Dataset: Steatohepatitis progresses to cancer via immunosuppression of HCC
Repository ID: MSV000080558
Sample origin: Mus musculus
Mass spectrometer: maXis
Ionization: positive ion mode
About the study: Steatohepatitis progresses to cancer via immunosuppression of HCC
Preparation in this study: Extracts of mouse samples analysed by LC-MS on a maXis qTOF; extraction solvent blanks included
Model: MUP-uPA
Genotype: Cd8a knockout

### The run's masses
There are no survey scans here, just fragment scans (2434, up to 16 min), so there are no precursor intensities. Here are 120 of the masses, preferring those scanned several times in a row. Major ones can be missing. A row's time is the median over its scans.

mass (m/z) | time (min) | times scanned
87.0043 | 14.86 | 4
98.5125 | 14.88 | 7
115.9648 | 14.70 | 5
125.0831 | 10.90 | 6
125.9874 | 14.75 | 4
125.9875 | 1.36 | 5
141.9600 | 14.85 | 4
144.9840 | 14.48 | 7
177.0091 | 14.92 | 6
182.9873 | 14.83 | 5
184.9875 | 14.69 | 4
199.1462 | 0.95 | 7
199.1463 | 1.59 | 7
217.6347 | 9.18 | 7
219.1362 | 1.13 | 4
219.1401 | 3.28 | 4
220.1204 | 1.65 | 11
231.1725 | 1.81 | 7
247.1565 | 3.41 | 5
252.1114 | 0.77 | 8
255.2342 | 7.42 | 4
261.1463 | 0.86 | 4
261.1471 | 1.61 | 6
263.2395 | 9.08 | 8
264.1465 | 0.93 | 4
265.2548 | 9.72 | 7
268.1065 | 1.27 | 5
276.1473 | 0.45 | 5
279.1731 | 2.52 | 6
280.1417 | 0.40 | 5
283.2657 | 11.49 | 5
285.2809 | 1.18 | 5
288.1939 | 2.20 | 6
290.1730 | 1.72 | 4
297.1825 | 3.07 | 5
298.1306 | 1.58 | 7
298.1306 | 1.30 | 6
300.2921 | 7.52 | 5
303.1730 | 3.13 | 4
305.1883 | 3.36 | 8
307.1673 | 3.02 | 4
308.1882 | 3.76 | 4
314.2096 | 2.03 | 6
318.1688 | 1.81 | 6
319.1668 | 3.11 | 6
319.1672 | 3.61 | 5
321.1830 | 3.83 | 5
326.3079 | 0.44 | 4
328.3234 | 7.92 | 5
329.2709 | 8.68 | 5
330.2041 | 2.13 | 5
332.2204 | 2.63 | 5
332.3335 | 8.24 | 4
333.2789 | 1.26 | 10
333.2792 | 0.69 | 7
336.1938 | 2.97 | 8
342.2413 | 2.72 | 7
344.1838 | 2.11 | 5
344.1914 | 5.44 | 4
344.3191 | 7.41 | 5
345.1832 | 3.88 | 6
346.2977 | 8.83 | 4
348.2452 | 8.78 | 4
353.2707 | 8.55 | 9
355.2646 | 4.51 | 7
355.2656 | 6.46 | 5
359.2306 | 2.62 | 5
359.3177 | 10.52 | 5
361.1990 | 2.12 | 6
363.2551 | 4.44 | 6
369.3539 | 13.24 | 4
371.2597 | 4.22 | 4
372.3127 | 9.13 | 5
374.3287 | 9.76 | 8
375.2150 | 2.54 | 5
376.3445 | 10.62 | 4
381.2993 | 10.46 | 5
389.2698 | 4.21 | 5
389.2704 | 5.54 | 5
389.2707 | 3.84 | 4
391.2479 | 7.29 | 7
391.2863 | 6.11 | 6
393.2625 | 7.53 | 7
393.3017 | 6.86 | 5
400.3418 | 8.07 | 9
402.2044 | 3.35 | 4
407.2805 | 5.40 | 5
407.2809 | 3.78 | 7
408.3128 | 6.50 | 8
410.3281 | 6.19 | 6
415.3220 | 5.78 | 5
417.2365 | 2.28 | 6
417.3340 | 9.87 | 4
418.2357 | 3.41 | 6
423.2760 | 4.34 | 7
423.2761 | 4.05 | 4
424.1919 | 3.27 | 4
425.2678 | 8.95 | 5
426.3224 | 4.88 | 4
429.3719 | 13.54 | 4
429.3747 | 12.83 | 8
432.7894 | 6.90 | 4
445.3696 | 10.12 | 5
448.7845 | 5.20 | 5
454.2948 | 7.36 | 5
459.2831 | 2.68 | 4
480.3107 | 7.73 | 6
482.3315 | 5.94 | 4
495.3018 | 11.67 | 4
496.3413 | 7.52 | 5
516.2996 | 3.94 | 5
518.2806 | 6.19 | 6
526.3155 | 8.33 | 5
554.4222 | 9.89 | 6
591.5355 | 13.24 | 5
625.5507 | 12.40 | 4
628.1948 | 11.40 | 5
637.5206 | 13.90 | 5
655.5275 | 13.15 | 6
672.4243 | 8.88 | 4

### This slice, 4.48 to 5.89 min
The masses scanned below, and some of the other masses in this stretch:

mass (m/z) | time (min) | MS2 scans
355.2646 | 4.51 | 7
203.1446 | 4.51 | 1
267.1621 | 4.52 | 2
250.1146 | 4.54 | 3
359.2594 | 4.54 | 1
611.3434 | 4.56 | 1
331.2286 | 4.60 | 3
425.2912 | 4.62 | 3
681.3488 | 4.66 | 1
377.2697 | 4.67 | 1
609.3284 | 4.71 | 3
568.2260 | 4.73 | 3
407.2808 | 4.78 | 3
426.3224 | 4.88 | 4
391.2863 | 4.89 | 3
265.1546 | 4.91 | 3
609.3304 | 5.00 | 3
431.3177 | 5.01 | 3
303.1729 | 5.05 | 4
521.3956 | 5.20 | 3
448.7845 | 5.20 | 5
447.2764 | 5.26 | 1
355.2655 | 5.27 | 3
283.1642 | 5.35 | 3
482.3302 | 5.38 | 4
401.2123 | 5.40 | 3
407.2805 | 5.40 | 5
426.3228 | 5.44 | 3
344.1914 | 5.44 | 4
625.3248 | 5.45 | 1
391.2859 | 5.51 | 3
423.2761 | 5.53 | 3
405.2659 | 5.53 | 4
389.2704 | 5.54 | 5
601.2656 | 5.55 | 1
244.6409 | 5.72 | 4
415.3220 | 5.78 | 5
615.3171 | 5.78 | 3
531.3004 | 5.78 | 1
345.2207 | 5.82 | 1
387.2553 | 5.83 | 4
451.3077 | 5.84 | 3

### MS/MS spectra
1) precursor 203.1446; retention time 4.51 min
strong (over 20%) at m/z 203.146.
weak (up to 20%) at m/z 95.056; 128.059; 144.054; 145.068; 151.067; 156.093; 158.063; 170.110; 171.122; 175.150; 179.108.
Best ion formula, uncertain: C14H19O+. This scan alone may not settle the call.

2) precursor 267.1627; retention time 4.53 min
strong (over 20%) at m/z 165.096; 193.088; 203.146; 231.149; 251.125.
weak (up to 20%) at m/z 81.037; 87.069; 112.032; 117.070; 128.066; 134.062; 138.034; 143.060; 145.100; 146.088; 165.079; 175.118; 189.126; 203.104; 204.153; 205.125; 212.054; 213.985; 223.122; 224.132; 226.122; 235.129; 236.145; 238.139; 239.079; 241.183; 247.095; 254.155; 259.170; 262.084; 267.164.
The ion is C15H23O4+. This scan alone may not settle the call.

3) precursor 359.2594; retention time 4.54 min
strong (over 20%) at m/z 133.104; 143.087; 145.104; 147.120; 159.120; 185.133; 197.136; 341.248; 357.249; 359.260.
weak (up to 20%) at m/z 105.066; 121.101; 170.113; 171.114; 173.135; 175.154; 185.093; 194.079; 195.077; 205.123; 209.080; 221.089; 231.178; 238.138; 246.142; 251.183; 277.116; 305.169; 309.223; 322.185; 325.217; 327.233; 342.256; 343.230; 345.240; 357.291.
Best ion formula, uncertain: C23H35O3+.
Fragment ions: 359.260 C23H35O3+ (precursor) | 343.230 C22H31O3+ (loss of CH4) | 341.248 C23H33O2+ (loss of H2O) | 327.233 C22H31O2+ (loss of CH4O) | 325.217 C22H29O2+ | 309.223 C22H29O+ | 231.178 C16H23O+ | 205.123 C13H17O2+ | 185.133 C14H17+ | 173.135 C13H17+ | 145.104 C11H13+ | 143.087 C11H11+ | 133.104 C10H13+ | 121.101 C9H13+
Candidates for C23H34O3 [M+H]+, with the chance of each: 0.04 CC(=O)C1CCC2(C)C(CCC3C4CCC(C(C)=O)C4(C)CC(=O)C32)C1 | 0.04 CC(=O)C1CCC2C3CC=C4CC5(CCC4(C)C3CCC12C)OCCO5 | 0.03 CC12CCC(O)CC1=CCC1C2CCC2(C)C(C3CCC(=O)O3)CCC12 | 0.89 none of these

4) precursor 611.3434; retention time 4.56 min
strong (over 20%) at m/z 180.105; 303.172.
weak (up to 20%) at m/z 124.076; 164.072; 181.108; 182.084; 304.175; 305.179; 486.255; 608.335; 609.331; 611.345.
C33H47N4O7+; most likely C33H46N4O7 as [M+H]+. No structure assigned. Likely class: Tetrapyrroles and derivatives.
Fragment ions: 611.345 C33H47N4O7+ (precursor) | 486.255 C27H36NO7+ | 303.172 C17H23N2O3+ | 182.084 C9H12NO3+ | 180.105 C10H14NO2+ | 164.072 C9H10NO2+ | 124.076 C7H10NO+

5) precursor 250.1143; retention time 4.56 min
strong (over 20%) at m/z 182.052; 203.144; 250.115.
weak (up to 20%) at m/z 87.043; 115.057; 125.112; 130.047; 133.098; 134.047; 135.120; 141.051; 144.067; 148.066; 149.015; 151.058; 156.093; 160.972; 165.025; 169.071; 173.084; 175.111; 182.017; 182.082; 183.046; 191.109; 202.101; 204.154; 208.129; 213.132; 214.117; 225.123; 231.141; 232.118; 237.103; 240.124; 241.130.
Best ion formula, uncertain: C11H16N5S+. This scan alone may not settle the call.

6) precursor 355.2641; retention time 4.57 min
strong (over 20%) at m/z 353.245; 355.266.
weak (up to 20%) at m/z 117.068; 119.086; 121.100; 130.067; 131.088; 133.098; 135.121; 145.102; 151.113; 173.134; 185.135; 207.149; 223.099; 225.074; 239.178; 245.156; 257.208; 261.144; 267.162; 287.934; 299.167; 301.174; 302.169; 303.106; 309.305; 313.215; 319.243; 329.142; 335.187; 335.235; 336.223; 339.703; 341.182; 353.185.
The ion is C24H35O2+. This scan alone may not settle the call.

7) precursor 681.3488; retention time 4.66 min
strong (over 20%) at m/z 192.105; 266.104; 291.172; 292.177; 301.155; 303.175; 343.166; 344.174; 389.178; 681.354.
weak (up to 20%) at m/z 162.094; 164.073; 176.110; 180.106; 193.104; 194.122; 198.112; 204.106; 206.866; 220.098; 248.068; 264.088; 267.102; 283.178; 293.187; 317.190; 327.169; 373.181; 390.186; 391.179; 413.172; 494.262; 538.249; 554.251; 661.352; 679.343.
Best ion formula, uncertain: C36H49N4O9+.
Fragment ions: 681.354 C36H49N4O9+ (precursor) | 538.249 C30H36NO8+ | 494.262 C29H36NO6+ | 292.177 C13H26NO6+ | 266.104 C13H16NO5+ | 264.088 C13H14NO5+ | 248.068 C11H10N3O4+ | 220.098 C12H14NO3+ | 193.104 C15H13+ | 192.105 C11H14NO2+ | 176.110 C11H14NO+ | 164.073 C9H10NO2+ | 162.094 C10H12NO+

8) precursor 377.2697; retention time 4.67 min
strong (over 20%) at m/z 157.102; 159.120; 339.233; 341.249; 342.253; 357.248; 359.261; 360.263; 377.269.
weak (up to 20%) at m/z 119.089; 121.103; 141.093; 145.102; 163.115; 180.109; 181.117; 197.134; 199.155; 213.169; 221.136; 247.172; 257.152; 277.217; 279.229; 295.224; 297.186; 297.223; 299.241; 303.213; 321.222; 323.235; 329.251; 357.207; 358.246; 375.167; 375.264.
The ion is C23H37O4+.
Fragment ions: 377.269 C23H37O4+ (precursor) | 359.261 C23H35O3+ (loss of H2O) | 341.249 C23H33O2+ (loss of 2 H2O) | 329.251 C22H33O2+ (loss of CH4O2) | 323.235 C23H31O+ (loss of 3 H2O) | 299.241 C21H31O+ (loss of C2H6O3) | 297.223 C21H29O+ | 297.186 C20H25O2+ | 277.217 C18H29O2+ | 247.172 C16H23O2+ | 197.134 C15H17+ | 159.120 C12H15+ | 157.102 C12H13+ | 145.102 C11H13+ | 141.093 C8H13O2+ | 121.103 C9H13+

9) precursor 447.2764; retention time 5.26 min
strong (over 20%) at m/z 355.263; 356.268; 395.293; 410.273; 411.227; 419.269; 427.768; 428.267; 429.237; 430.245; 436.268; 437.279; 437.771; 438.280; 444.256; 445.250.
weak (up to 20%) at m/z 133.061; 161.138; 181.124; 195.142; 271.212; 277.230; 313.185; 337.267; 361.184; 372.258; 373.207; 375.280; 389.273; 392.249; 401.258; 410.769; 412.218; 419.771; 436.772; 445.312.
The ion is C24H40NaO6+. This ion alone may not settle the call.

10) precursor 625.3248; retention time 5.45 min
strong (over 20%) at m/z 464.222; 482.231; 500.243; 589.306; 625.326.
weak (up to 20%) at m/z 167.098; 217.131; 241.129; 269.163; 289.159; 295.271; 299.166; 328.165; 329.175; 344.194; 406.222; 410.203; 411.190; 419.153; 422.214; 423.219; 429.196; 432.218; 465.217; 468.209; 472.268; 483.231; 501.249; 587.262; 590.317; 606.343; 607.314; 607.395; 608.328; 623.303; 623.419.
Mass differences fit H2O to 607.314, 2 H2O to 589.306. No confident formula. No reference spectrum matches.

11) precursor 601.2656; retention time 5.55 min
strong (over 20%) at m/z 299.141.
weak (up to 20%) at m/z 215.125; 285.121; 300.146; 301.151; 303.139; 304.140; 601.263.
C33H37N4O7+; most likely C33H36N4O7 as [M+H]+. No structure assigned.
Fragment ions: 601.263 C33H37N4O7+ (precursor) | 299.141 C17H19N2O3+ | 285.121 C11H17N4O5+

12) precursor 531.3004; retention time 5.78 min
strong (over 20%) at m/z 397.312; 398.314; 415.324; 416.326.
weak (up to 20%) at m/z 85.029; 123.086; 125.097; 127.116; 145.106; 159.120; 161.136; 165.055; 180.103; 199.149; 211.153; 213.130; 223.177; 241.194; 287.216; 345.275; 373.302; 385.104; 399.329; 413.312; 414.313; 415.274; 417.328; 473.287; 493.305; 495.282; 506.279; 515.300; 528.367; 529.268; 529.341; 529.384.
The ion is C27H47O8S+.
Fragment ions: 495.282 C27H43O6S+ (loss of 2 H2O) | 415.324 C24H47O3S+ | 413.312 C24H45O3S+ | 399.329 C24H47O2S+ | 397.312 C24H45O2S+ | 211.153 C13H23S+ | 199.149 C15H19+ | 165.055 C9H9O3+ | 161.136 C9H21S+ | 159.120 C9H19S+ | 145.106 C8H17S+ | 125.097 C8H13O+ | 85.029 C4H5O2+
Candidates, with the chance of each: 0.19 5beta-scymnol sulfate, CC(CCC(O)C(CO)COS(=O)(=O)O)C1CCC2C3C(O)CC4CC(O)CCC4(C)C3CC(O)C12C as [M+H-H2O]+ | 0.03 CC(CCCC(C)C1CCC2C3C(O)CC4CC(OS(=O)(=O)O)CCC4(C)C3CC(O)C12C)C(=O)O as [M+H]+ (in silico) | 0.78 none of these

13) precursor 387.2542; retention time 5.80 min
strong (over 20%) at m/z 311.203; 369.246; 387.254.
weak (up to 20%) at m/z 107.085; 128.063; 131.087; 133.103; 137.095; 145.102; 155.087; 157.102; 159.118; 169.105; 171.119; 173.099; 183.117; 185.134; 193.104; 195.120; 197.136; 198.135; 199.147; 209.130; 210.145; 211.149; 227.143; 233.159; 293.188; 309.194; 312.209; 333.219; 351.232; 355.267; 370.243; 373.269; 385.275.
The ion is C24H35O4+.
Fragment ions: 387.254 C24H35O4+ (precursor) | 369.246 C24H33O3+ (loss of H2O) | 351.232 C24H31O2+ (loss of 2 H2O) | 311.203 C21H27O2+ (loss of C3H8O2) | 227.143 C16H19O+ | 211.149 C16H19+ | 197.136 C15H17+ | 195.120 C15H15+ | 193.104 C15H13+ | 185.134 C14H17+ | 183.117 C14H15+ | 173.099 C12H13O+ | 171.119 C13H15+ | 159.118 C12H15+ | 157.102 C12H13+ | 155.087 C12H11+ | 145.102 C11H13+ | 137.095 C9H13O+ | 133.103 C10H13+ | 131.087 C10H11+ | 107.085 C8H11+
Candidates, with the chance of each: 0.30 12alpha-hydroxy-3-oxochola-4,6-dien-24-oate, CC(CCC(=O)O)C1CCC2C3C=CC4=CC(=O)CCC4(C)C3CC(O)C12C as [M+H]+ | 0.05 7alpha,12alpha-dihydroxy-3-oxochol-4-en-24-oate, CC(CCC(=O)O)C1CCC2C3C(O)CC4=CC(=O)CCC4(C)C3CC(O)C12C as [M+H-H2O]+ | 0.65 none of these

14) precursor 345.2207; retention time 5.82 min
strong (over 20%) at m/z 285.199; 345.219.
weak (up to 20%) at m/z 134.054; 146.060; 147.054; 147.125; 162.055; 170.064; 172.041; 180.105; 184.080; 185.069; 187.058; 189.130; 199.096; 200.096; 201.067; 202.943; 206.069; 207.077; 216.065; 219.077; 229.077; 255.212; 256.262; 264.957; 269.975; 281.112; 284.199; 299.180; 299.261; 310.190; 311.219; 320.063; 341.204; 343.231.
Best ion formula, uncertain: C20H29N2O3+. This scan alone may not settle the call.
Fragment ions: 345.219 C20H29N2O3+ (precursor) | 299.180 C18H23N2O2+ (loss of C2H6O) | 285.199 C18H25N2O+ (loss of C2H4O2) | 255.212 C19H27+ (loss of CH2N2O3) | 219.077 C11H11N2O3+ | 216.065 C12H10NO3+ | 207.077 C10H11N2O3+ | 201.067 C11H9N2O2+ | 189.130 C13H17O+ | 180.105 C10H14NO2+ | 172.041 C10H6NO2+ | 162.055 C9H8NO2+ | 147.054 C8H7N2O+ | 146.060 C9H8NO+

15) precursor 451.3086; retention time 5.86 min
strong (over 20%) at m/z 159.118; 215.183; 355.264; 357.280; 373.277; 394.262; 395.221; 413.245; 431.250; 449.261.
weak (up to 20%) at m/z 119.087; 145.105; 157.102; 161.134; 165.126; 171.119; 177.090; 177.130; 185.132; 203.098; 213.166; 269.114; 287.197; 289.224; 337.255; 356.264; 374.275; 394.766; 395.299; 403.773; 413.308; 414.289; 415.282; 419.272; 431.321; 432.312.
Best ion formula, uncertain: C26H43O6+.
Fragment ions: 373.277 C24H37O3+ (loss of C2H6O3) | 357.280 C24H37O2+ (loss of C2H6O4) | 355.264 C24H35O2+ | 337.255 C24H33O+ | 215.183 C16H23+ | 213.166 C16H21+ | 185.132 C14H17+ | 177.130 C12H17O+ | 177.090 C11H13O2+ | 171.119 C13H15+ | 161.134 C12H17+ | 159.118 C12H15+ | 157.102 C12H13+ | 119.087 C9H11+

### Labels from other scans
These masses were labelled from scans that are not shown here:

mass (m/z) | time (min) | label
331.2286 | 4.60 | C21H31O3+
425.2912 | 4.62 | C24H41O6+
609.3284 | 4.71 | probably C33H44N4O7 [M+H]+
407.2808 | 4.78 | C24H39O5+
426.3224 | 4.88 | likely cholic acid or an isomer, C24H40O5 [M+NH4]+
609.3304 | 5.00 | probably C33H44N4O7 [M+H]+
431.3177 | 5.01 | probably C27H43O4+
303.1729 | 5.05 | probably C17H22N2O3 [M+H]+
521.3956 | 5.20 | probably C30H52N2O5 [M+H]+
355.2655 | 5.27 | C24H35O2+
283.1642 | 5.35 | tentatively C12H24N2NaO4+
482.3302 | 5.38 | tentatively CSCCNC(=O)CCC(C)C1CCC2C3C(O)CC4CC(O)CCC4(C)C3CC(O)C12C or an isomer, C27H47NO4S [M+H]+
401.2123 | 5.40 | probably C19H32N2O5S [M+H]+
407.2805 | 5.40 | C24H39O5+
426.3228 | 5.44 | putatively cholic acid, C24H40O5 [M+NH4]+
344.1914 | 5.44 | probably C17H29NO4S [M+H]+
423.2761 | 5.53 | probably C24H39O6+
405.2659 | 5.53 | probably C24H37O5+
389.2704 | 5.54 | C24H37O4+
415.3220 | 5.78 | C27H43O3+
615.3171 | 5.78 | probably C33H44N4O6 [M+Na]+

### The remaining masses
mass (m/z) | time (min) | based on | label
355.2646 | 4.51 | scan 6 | probably C24H35O2+
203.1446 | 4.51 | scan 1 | tentatively C14H19O+
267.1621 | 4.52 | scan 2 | probably C15H23O4+
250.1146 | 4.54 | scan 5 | tentatively C11H16N5S+
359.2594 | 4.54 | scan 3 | tentatively C23H35O3+
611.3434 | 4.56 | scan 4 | probably C33H46N4O7 [M+H]+
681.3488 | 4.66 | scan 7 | tentatively C36H49N4O9+
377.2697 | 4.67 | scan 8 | C23H37O4+
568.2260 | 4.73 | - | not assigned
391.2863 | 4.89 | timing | probably [M+H-H2O]+ of the molecule that gives 426.3224 (likely cholic acid or an isomer)
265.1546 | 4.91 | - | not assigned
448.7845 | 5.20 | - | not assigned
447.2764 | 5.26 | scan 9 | probably C24H40NaO6+
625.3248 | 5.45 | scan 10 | not assigned
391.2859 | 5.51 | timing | probably [M+H-H2O]+ of the molecule that gives 426.3228 (putatively cholic acid)
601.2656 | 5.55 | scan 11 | probably C33H36N4O7 [M+H]+
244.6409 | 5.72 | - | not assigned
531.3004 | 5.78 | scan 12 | C27H47O8S+
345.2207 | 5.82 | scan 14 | tentatively C20H29N2O3+
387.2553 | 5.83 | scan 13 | C24H35O4+
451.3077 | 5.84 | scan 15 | tentatively C26H43O6+

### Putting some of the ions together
- At 4.88 min, 2 masses probably come from one molecule, likely cholic acid or an isomer (C24H40O5): 426.3224 [M+NH4]+ and 391.2863 [M+H-H2O]+.
- At 5.44 min, 2 masses probably come from one molecule, putatively cholic acid (C24H40O5): 426.3228 [M+NH4]+ and 391.2859 [M+H-H2O]+.